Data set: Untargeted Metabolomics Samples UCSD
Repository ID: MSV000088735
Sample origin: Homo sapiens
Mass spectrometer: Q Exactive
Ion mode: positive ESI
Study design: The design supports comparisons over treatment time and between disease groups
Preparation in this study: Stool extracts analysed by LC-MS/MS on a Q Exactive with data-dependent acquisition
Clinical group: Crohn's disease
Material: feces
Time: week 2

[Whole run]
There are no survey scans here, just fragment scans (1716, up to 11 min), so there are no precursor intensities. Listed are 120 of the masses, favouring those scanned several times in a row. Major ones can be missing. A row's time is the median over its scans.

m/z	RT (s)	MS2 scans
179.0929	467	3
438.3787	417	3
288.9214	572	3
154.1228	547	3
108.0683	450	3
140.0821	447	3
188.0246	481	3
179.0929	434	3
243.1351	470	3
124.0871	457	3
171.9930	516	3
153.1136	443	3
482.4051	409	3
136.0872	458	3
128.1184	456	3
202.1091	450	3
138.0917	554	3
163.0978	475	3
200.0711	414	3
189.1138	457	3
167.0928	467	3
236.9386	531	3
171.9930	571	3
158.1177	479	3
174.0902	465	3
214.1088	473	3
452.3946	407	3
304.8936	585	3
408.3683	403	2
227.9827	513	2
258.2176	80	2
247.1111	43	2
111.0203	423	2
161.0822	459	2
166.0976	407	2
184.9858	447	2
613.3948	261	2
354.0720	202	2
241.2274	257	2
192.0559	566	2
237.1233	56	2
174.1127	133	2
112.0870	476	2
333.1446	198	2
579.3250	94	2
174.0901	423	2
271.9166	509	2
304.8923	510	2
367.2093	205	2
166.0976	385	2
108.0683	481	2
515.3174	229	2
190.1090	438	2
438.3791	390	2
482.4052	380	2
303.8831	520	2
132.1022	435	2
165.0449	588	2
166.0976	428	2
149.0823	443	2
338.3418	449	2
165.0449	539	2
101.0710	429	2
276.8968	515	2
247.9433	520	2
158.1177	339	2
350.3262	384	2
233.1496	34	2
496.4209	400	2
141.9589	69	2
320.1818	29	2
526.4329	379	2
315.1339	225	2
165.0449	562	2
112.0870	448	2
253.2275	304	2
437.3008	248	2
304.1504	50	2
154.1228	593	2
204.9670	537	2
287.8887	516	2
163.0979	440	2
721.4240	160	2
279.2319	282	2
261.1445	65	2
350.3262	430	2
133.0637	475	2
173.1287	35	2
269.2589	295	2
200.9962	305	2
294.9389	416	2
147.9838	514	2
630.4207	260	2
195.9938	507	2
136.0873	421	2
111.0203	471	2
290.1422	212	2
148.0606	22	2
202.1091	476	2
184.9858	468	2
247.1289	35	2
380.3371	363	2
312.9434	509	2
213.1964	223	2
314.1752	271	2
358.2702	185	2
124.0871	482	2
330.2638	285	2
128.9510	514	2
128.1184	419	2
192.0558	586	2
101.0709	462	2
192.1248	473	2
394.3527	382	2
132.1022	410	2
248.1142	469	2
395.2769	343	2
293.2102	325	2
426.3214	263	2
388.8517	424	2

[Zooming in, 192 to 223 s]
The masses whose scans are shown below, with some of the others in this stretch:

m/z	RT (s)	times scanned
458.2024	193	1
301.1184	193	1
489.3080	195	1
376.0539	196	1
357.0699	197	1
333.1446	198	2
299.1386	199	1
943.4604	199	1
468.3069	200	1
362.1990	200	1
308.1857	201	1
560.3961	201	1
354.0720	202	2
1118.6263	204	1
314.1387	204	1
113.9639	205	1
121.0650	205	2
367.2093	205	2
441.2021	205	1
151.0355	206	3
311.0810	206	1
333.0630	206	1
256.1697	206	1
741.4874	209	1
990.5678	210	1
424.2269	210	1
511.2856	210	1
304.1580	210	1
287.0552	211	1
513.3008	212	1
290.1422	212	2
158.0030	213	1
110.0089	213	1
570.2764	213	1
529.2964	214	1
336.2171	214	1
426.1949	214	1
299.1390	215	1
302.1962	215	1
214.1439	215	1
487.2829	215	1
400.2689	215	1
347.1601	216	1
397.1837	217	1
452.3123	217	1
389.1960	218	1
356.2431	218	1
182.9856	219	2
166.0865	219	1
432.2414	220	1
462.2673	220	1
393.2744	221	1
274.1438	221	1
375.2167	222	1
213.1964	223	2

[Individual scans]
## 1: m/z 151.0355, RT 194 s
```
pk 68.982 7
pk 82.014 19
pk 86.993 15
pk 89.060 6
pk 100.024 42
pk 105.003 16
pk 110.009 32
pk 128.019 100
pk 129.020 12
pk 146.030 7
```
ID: Probably not a sample metabolite as such: magnesium adduct ion, MgC5H7N2O2+. Estimated probability 0.79.

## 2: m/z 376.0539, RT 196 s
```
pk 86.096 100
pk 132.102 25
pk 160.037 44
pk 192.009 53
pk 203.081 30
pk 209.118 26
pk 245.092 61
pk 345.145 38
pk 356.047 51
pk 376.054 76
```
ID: Tentative composition C15H13F2N3NaO3S+. A better scan would help confirm this. Estimated probability 0.84.
Peak formulas, by exact mass:
  160.037 = C7H7NNaO2+
  203.081 = C11H11N2O2+
  245.092 = C13H13N2O3+
  356.047 = C15H12FN3NaO3S+ loss of HF
  376.054 = precursor

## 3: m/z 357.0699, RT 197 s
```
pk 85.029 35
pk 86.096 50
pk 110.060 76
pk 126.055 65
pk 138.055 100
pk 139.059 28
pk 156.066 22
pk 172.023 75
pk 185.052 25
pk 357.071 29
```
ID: Fragments with one fitting formula: 156.066 C7H10NO3+, 138.055 C7H8NO2+, 126.055 C6H8NO2+, 110.060 C6H8NO+, 86.096 C5H12N+, 85.029 C4H5O2+. Ranked ion formulas (unconfirmed): C18H14FN2O3S+, score 0.18.

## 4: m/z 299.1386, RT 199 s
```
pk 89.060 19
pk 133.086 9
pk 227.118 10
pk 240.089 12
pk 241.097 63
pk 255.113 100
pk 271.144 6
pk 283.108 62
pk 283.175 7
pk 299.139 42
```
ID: The ion is C17H19N2O3+. A better scan would help confirm this. Estimated probability 0.92.
Candidates for C17H18N2O3 [M+H]+, with the chance of each:
  CCc1cc(=O)n(C)c2c3c4c(cc12)C(C)=CC(O)N4CO3, p=5%
  CCc1cc(=O)[nH]c2c(O)c3c(cc12)c(CC)cc(=O)n3C, p=4%
  COc1c2c(cc3c(C)cc(=O)n(C)c13)c(C)cc(=O)n2C, p=3%
  none of these, p=88%
Peak formulas, by exact mass:
  227.118 = C14H15N2O+ loss of C3H4O2
  240.089 = C14H12N2O2+•
  241.097 = C14H13N2O2+ loss of C3H6O
  255.113 = C15H15N2O2+ loss of C2H4O
  271.144 = C16H19N2O2+ loss of CO
  283.108 = C16H15N2O3+ loss of CH4
  299.139 = precursor

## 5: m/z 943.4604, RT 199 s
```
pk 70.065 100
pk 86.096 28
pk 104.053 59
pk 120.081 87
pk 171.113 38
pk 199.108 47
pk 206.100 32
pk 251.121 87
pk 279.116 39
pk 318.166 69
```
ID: Fragments with one fitting formula: 171.113 C8H15N2O2+, 120.081 C8H10N+, 86.096 C5H12N+, 70.065 C4H8N+.

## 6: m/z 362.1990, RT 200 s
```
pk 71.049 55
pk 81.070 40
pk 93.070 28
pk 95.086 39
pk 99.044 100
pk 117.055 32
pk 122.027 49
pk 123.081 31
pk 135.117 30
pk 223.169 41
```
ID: Ion C17H32NO5S+, likely [M+H]+ of C17H31NO5S; structure open. Estimated probability 0.75.
Peak formulas, by exact mass:
  71.049 = C4H7O+
  81.070 = C6H9+
  93.070 = C7H9+
  95.086 = C7H11+
  99.044 = C5H7O2+
  117.055 = C5H9O3+
  122.027 = C3H8NO2S+
  123.081 = C8H11O+
  135.117 = C10H15+
  223.169 = C14H23O2+

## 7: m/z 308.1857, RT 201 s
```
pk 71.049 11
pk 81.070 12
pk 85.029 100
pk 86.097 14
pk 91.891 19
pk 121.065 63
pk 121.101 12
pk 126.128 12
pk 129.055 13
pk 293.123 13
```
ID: Tentatively the lipid CAR 10:4 (C17H25NO4, [M+H]+). Estimated probability 0.78.
Peak formulas, by exact mass:
  71.049 = C4H7O+
  81.070 = C6H9+
  85.029 = C4H5O2+
  86.097 = C5H12N+
  121.065 = C8H9O+
  121.101 = C9H13+
  126.128 = C8H16N+
  129.055 = C6H9O3+

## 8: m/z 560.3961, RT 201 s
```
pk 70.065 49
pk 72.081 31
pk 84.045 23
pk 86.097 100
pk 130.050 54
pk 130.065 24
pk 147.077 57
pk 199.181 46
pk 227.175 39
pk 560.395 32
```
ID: Fragments with one fitting formula: 147.077 C5H11N2O3+, 130.065 C9H8N+, 130.050 C5H8NO3+, 86.097 C5H12N+, 84.045 C4H6NO+, 72.081 C4H10N+, 70.065 C4H8N+.

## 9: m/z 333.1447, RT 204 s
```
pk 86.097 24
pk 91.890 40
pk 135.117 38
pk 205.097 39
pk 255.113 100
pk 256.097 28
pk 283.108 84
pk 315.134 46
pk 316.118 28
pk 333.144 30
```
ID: Tentative composition C17H21N2O5+. Estimated probability 0.79.
Peak formulas, by exact mass:
  86.097 = C5H12N+
  135.117 = C10H15+
  205.097 = C11H13N2O2+
  255.113 = C15H15N2O2+ loss of C2H6O3
  256.097 = C15H14NO3+ loss of C2H7NO2
  283.108 = C16H15N2O3+
  315.134 = C17H19N2O4+ loss of H2O
  316.118 = C17H18NO5+ loss of NH3
  333.144 = precursor

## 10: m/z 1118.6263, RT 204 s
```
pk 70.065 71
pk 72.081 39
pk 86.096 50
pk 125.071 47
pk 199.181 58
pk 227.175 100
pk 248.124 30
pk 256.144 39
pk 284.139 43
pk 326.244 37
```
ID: Tentative composition C56H84N11O13+. Estimated probability 0.77. Likely class: Polypeptides.
Peak formulas, by exact mass:
  70.065 = C4H8N+
  72.081 = C4H10N+
  86.096 = C5H12N+
  125.071 = C6H9N2O+
  199.181 = C11H23N2O+
  227.175 = C12H23N2O2+
  248.124 = C9H18N3O5+
  256.144 = C15H18N3O+
  284.139 = C16H18N3O2+
  326.244 = C17H32N3O3+

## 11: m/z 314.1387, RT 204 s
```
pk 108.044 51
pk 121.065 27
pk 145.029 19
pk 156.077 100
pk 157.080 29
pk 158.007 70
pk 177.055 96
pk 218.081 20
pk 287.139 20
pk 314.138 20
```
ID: The ion is C18H20NO4+.

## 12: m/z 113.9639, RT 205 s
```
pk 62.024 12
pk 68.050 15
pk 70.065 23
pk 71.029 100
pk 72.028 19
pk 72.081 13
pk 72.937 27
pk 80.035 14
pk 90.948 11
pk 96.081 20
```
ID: Unassigned.

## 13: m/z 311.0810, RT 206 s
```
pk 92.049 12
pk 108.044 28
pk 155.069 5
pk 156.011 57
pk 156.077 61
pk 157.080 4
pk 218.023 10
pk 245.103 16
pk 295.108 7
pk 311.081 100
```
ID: [M+H]+, C12H14N4O4S, COc1cc(NS(=O)(=O)c2ccc(N)cc2)nc(OC)n1, Sulfadimethoxine [level 2] Could also be Sulfadoxine (COc1ncnc(NS(=O)(=O)c2ccc(N)cc2)c1OC). Belongs to Benzene and substituted derivatives.
Peak formulas, by exact mass:
  92.049 = C6H6N+
  108.044 = C6H6NO+
  156.011 = C6H6NO2S+
  156.077 = C6H10N3O2+
  218.023 = C6H8N3O4S+ loss of C6H7N
  245.103 = C12H13N4O2+ loss of H2O2S
  311.081 = precursor

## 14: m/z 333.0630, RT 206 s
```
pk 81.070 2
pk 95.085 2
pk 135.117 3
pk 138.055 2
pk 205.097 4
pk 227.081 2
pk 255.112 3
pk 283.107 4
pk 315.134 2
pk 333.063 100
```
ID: Elutes with scan 13, and the two masses fit one molecule, C12H14N4O4S, as [M+H]+ there and [M+Na]+ here. So this ion is probably C12H14N4NaO4S+.

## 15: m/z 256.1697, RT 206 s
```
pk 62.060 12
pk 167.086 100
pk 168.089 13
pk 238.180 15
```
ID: Tentative composition C17H22NO+. Estimated probability 0.70. Likely class: Benzene and substituted derivatives.
Peak formulas, by exact mass:
  62.060 = C2H8NO+
  167.086 = C13H11+ loss of C4H11NO

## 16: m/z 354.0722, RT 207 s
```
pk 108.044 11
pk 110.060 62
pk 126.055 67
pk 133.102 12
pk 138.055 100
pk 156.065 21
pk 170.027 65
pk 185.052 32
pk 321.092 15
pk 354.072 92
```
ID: Level 3: C15H13F2N3O3S | [M+H]+ | 4'-O-Demethyl pantoprazole sulfide or isomer | COc1c(CSc2nc3ccc(OC(F)F)cc3[nH]2)[nH]ccc1=O.
Peak formulas, by exact mass:
  108.044 = C6H6NO+
  110.060 = C6H8NO+
  126.055 = C6H8NO2+
  170.027 = C7H8NO2S+
  185.052 = C8H7F2N2O+
  321.092 = C15H13F2N3O3+•
  354.072 = precursor

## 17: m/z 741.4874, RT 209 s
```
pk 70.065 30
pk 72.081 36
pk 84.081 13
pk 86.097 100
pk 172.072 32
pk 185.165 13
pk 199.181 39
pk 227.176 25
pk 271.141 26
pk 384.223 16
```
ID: Fragments with one fitting formula: 172.072 C6H10N3O3+, 86.097 C5H12N+, 84.081 C5H10N+, 72.081 C4H10N+, 70.065 C4H8N+. Ranked ion formulas (unconfirmed): C35H65N8O9+, score 0.11.

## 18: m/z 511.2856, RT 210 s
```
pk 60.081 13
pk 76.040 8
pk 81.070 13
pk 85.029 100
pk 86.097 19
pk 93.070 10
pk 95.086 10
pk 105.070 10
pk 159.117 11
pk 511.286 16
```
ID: Fragments with one fitting formula: 159.117 C12H15+, 105.070 C8H9+, 95.086 C7H11+, 93.070 C7H9+, 86.097 C5H12N+, 85.029 C4H5O2+, 81.070 C6H9+, 76.040 C2H6NO2+, 60.081 C3H10N+. Ranked ion formulas (unconfirmed): C22H43N2O11+, score 0.33.

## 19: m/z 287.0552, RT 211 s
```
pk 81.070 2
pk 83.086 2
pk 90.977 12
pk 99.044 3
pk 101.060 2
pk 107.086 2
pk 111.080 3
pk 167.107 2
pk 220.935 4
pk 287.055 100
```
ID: Reads as inorganic or metal-containing ion. A better scan would help confirm this. Estimated probability 0.78.

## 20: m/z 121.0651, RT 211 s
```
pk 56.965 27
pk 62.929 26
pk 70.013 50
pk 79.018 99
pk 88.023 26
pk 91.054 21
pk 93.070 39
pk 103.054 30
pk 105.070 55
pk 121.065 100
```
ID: The ion is C8H9O+. Estimated probability 0.97.
Peak formulas, by exact mass:
  79.018 = C5H3O+ loss of C3H6
  91.054 = C7H7+ loss of CH2O
  93.070 = C7H9+ loss of CO
  103.054 = C8H7+ loss of H2O
  121.065 = precursor

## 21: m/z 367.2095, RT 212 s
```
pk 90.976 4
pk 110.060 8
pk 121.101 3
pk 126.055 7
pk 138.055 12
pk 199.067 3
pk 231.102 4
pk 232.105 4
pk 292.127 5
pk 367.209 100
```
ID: Tentative composition C18H32NaO6+. A better scan would help confirm this.

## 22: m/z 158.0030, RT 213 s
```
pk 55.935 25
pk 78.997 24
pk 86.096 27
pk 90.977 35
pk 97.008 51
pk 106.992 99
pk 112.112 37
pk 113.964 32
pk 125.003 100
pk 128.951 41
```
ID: No annotation.

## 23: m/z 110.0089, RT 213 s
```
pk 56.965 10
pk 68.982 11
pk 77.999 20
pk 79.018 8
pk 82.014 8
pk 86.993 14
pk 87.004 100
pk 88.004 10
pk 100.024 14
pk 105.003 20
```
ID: Probably not a sample metabolite as such: magnesium adduct ion, MgC3H4NO2+. Estimated probability 0.94.

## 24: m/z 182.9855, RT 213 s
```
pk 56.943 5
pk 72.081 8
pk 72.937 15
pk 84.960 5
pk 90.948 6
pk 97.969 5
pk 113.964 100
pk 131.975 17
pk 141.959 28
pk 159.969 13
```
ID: Reads as inorganic or metal-containing ion. Estimated probability 0.80.

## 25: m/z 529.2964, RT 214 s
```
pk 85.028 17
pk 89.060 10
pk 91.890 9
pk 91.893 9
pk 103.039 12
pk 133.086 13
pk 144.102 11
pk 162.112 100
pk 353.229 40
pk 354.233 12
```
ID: Fragments with one fitting formula: 162.112 C7H16NO3+, 144.102 C7H14NO2+, 133.086 C6H13O3+, 103.039 C4H7O3+, 89.060 C4H9O2+, 85.028 C4H5O2+.

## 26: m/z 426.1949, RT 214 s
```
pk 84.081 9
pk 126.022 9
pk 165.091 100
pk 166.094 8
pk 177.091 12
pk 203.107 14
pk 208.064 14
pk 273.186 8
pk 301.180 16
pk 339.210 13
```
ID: Ion C21H32NO6S+, likely [M+H]+ of C21H31NO6S; structure open. A better scan would help confirm this. Estimated probability 0.77.
Peak formulas, by exact mass:
  84.081 = C5H10N+
  126.022 = C2H8NO3S+
  165.091 = C10H13O2+
  177.091 = C11H13O2+
  203.107 = C13H15O2+
  208.064 = C7H14NO4S+
  273.186 = C18H25O2+
  301.180 = C19H25O3+

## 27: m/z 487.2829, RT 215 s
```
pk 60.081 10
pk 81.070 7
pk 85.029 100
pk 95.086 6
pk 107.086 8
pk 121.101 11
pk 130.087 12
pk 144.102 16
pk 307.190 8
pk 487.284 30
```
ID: Fragments with one fitting formula: 144.102 C7H14NO2+, 130.087 C6H12NO2+, 121.101 C9H13+, 107.086 C8H11+, 95.086 C7H11+, 85.029 C4H5O2+, 81.070 C6H9+, 60.081 C3H10N+. Ranked ion formulas (unconfirmed): C24H43N2O6S+, score 0.15.

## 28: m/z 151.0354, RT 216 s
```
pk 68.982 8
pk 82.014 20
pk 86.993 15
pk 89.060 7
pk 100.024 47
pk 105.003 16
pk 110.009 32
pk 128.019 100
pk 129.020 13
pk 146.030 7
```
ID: Probably not a sample metabolite as such: magnesium adduct ion, MgC5H7N2O2+. Estimated probability 0.79.

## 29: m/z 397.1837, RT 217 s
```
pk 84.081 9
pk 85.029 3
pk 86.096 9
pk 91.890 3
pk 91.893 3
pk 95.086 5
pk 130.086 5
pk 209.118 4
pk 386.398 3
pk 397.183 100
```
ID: Fragments with one fitting formula: 130.086 C6H12NO2+, 95.086 C7H11+, 86.096 C5H12N+, 85.029 C4H5O2+, 84.081 C5H10N+.

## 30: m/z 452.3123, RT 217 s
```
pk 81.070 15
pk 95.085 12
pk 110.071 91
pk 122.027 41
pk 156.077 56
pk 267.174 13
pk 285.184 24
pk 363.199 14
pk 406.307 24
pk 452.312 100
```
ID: Ion C24H42N3O5+, likely [M+H]+ of C24H41N3O5; structure open. Estimated probability 0.80.
Candidates for C24H41N3O5 [M+H]+, with the chance of each:
  O=C(O)CCCCCCCCCCCCCCCCC(=O)NC(Cc1cnc[nH]1)C(=O)O (in silico), p=11%
  none of these, p=89%
Peak formulas, by exact mass:
  81.070 = C6H9+
  95.085 = C7H11+
  110.071 = C5H8N3+
  156.077 = C6H10N3O2+
  406.307 = C23H40N3O3+ loss of CH2O2
  452.312 = precursor

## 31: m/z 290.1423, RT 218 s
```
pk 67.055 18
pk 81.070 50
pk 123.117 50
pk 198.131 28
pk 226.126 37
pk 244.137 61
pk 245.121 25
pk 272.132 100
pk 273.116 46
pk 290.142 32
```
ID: Ion C13H24NO4S+, likely [M+H]+ of C13H23NO4S; structure open. Estimated probability 0.97. Likely class: Carboxylic acids and derivatives.
Peak formulas, by exact mass:
  67.055 = C5H7+
  81.070 = C6H9+
  123.117 = C9H15+
  198.131 = C11H20NS+ loss of C2H4O4
  226.126 = C12H20NOS+ loss of CH2O2 + H2O
  244.137 = C12H22NO2S+ loss of CH2O2
  245.121 = C12H21O3S+ loss of CH3NO
  272.132 = C13H22NO3S+ loss of H2O
  273.116 = C13H21O4S+ loss of NH3
  290.142 = precursor

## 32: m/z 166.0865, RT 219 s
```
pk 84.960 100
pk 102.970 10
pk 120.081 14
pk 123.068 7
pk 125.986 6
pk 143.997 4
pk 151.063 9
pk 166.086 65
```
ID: The ion is C9H12NO2+. Much of the strong signal is not assigned to this ion.

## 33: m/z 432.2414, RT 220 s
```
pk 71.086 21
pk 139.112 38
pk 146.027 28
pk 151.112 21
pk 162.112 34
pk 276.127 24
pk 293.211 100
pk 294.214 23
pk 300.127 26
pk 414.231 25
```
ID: Tentative composition C21H38NO6S+. A better scan would help confirm this. Estimated probability 0.76.
Peak formulas, by exact mass:
  71.086 = C5H11+
  139.112 = C9H15O+
  146.027 = C5H8NO2S+
  151.112 = C10H15O+
  162.112 = C7H16NO3+
  276.127 = C12H22NO4S+
  293.211 = C18H29O3+
  300.127 = C14H22NO4S+
  414.231 = C21H36NO5S+ loss of H2O

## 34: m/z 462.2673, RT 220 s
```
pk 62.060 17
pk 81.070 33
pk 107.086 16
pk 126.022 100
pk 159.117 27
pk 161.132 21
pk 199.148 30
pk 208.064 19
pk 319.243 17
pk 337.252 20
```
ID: Tentative composition C26H40NO4S+. Estimated probability 0.64.
Peak formulas, by exact mass:
  62.060 = C2H8NO+
  81.070 = C6H9+
  107.086 = C8H11+
  126.022 = C2H8NO3S+
  159.117 = C12H15+
  161.132 = C12H17+
  199.148 = C15H19+
  208.064 = C7H14NO4S+
  319.243 = C24H31+

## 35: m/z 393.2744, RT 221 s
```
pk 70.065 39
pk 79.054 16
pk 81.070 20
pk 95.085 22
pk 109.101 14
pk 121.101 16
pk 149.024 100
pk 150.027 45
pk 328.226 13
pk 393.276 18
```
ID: Tentative composition C22H37N2O4+. Estimated probability 0.57.
Peak formulas, by exact mass:
  70.065 = C4H8N+
  79.054 = C6H7+
  81.070 = C6H9+
  95.085 = C7H11+
  109.101 = C8H13+
  121.101 = C9H13+
  149.024 = C8H5O3+
  393.276 = precursor

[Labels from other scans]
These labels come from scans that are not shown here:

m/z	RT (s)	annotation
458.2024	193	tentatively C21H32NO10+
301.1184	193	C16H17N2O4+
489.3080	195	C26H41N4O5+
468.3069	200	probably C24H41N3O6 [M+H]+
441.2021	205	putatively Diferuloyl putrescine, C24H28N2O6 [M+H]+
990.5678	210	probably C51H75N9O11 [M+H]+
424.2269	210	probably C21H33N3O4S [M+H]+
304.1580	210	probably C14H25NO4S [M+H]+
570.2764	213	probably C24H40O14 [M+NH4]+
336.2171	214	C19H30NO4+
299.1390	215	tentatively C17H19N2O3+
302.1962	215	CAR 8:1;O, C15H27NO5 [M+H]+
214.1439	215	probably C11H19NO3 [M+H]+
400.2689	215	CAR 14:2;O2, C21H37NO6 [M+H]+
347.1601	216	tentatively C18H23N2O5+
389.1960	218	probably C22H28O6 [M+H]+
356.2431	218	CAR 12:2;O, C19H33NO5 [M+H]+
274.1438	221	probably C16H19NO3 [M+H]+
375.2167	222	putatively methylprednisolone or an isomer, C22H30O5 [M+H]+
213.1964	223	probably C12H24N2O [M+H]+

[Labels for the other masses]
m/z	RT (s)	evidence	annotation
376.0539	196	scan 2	tentatively C15H13F2N3NaO3S+
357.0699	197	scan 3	no label
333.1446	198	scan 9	tentatively C17H21N2O5+
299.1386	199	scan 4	probably C17H19N2O3+
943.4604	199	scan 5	no label
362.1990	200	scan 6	probably C17H31NO5S [M+H]+
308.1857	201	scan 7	tentatively CAR 10:4, C17H25NO4 [M+H]+
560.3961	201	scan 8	no label
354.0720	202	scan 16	tentatively 4'-O-Demethyl pantoprazole sulfide or an isomer, C15H13F2N3O3S [M+H]+
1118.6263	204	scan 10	tentatively C56H84N11O13+
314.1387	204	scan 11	probably C18H20NO4+
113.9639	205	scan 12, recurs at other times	no label (perhaps background, or a peak's tail)
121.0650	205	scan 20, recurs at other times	C8H9O+ (perhaps background, or a peak's tail)
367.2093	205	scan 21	tentatively C18H32NaO6+
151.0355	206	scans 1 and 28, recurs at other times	probably a magnesium adduct ion (perhaps background, or a peak's tail)
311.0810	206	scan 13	putatively Sulfadimethoxine or an isomer, C12H14N4O4S [M+H]+, often an added standard
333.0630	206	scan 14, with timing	probably [M+Na]+ of the molecule that gives 311.0810 (putatively Sulfadimethoxine or an isomer), often an added standard
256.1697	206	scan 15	tentatively C17H22NO+
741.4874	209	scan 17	no label
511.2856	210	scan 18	no label
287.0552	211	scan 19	probably an inorganic or metal-containing ion
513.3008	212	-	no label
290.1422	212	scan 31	probably C13H23NO4S [M+H]+
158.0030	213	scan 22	no label
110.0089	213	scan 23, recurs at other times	probably a magnesium adduct ion (perhaps background, or a peak's tail)
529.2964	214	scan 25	no label
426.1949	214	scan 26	probably C21H31NO6S [M+H]+
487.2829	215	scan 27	no label
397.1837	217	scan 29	no label
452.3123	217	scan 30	probably C24H41N3O5 [M+H]+
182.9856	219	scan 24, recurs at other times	probably an inorganic or metal-containing ion (perhaps background, or a peak's tail)
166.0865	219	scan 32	probably C9H12NO2+ (the spectrum may be mixed)
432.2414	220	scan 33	tentatively C21H38NO6S+
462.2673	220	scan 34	tentatively C26H40NO4S+
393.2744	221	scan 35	tentatively C22H37N2O4+

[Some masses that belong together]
- At 206 s, 2 masses probably come from one molecule, putatively Sulfadimethoxine or an isomer (C12H14N4O4S), often an added standard: 311.0810 [M+H]+ and 333.0630 [M+Na]+.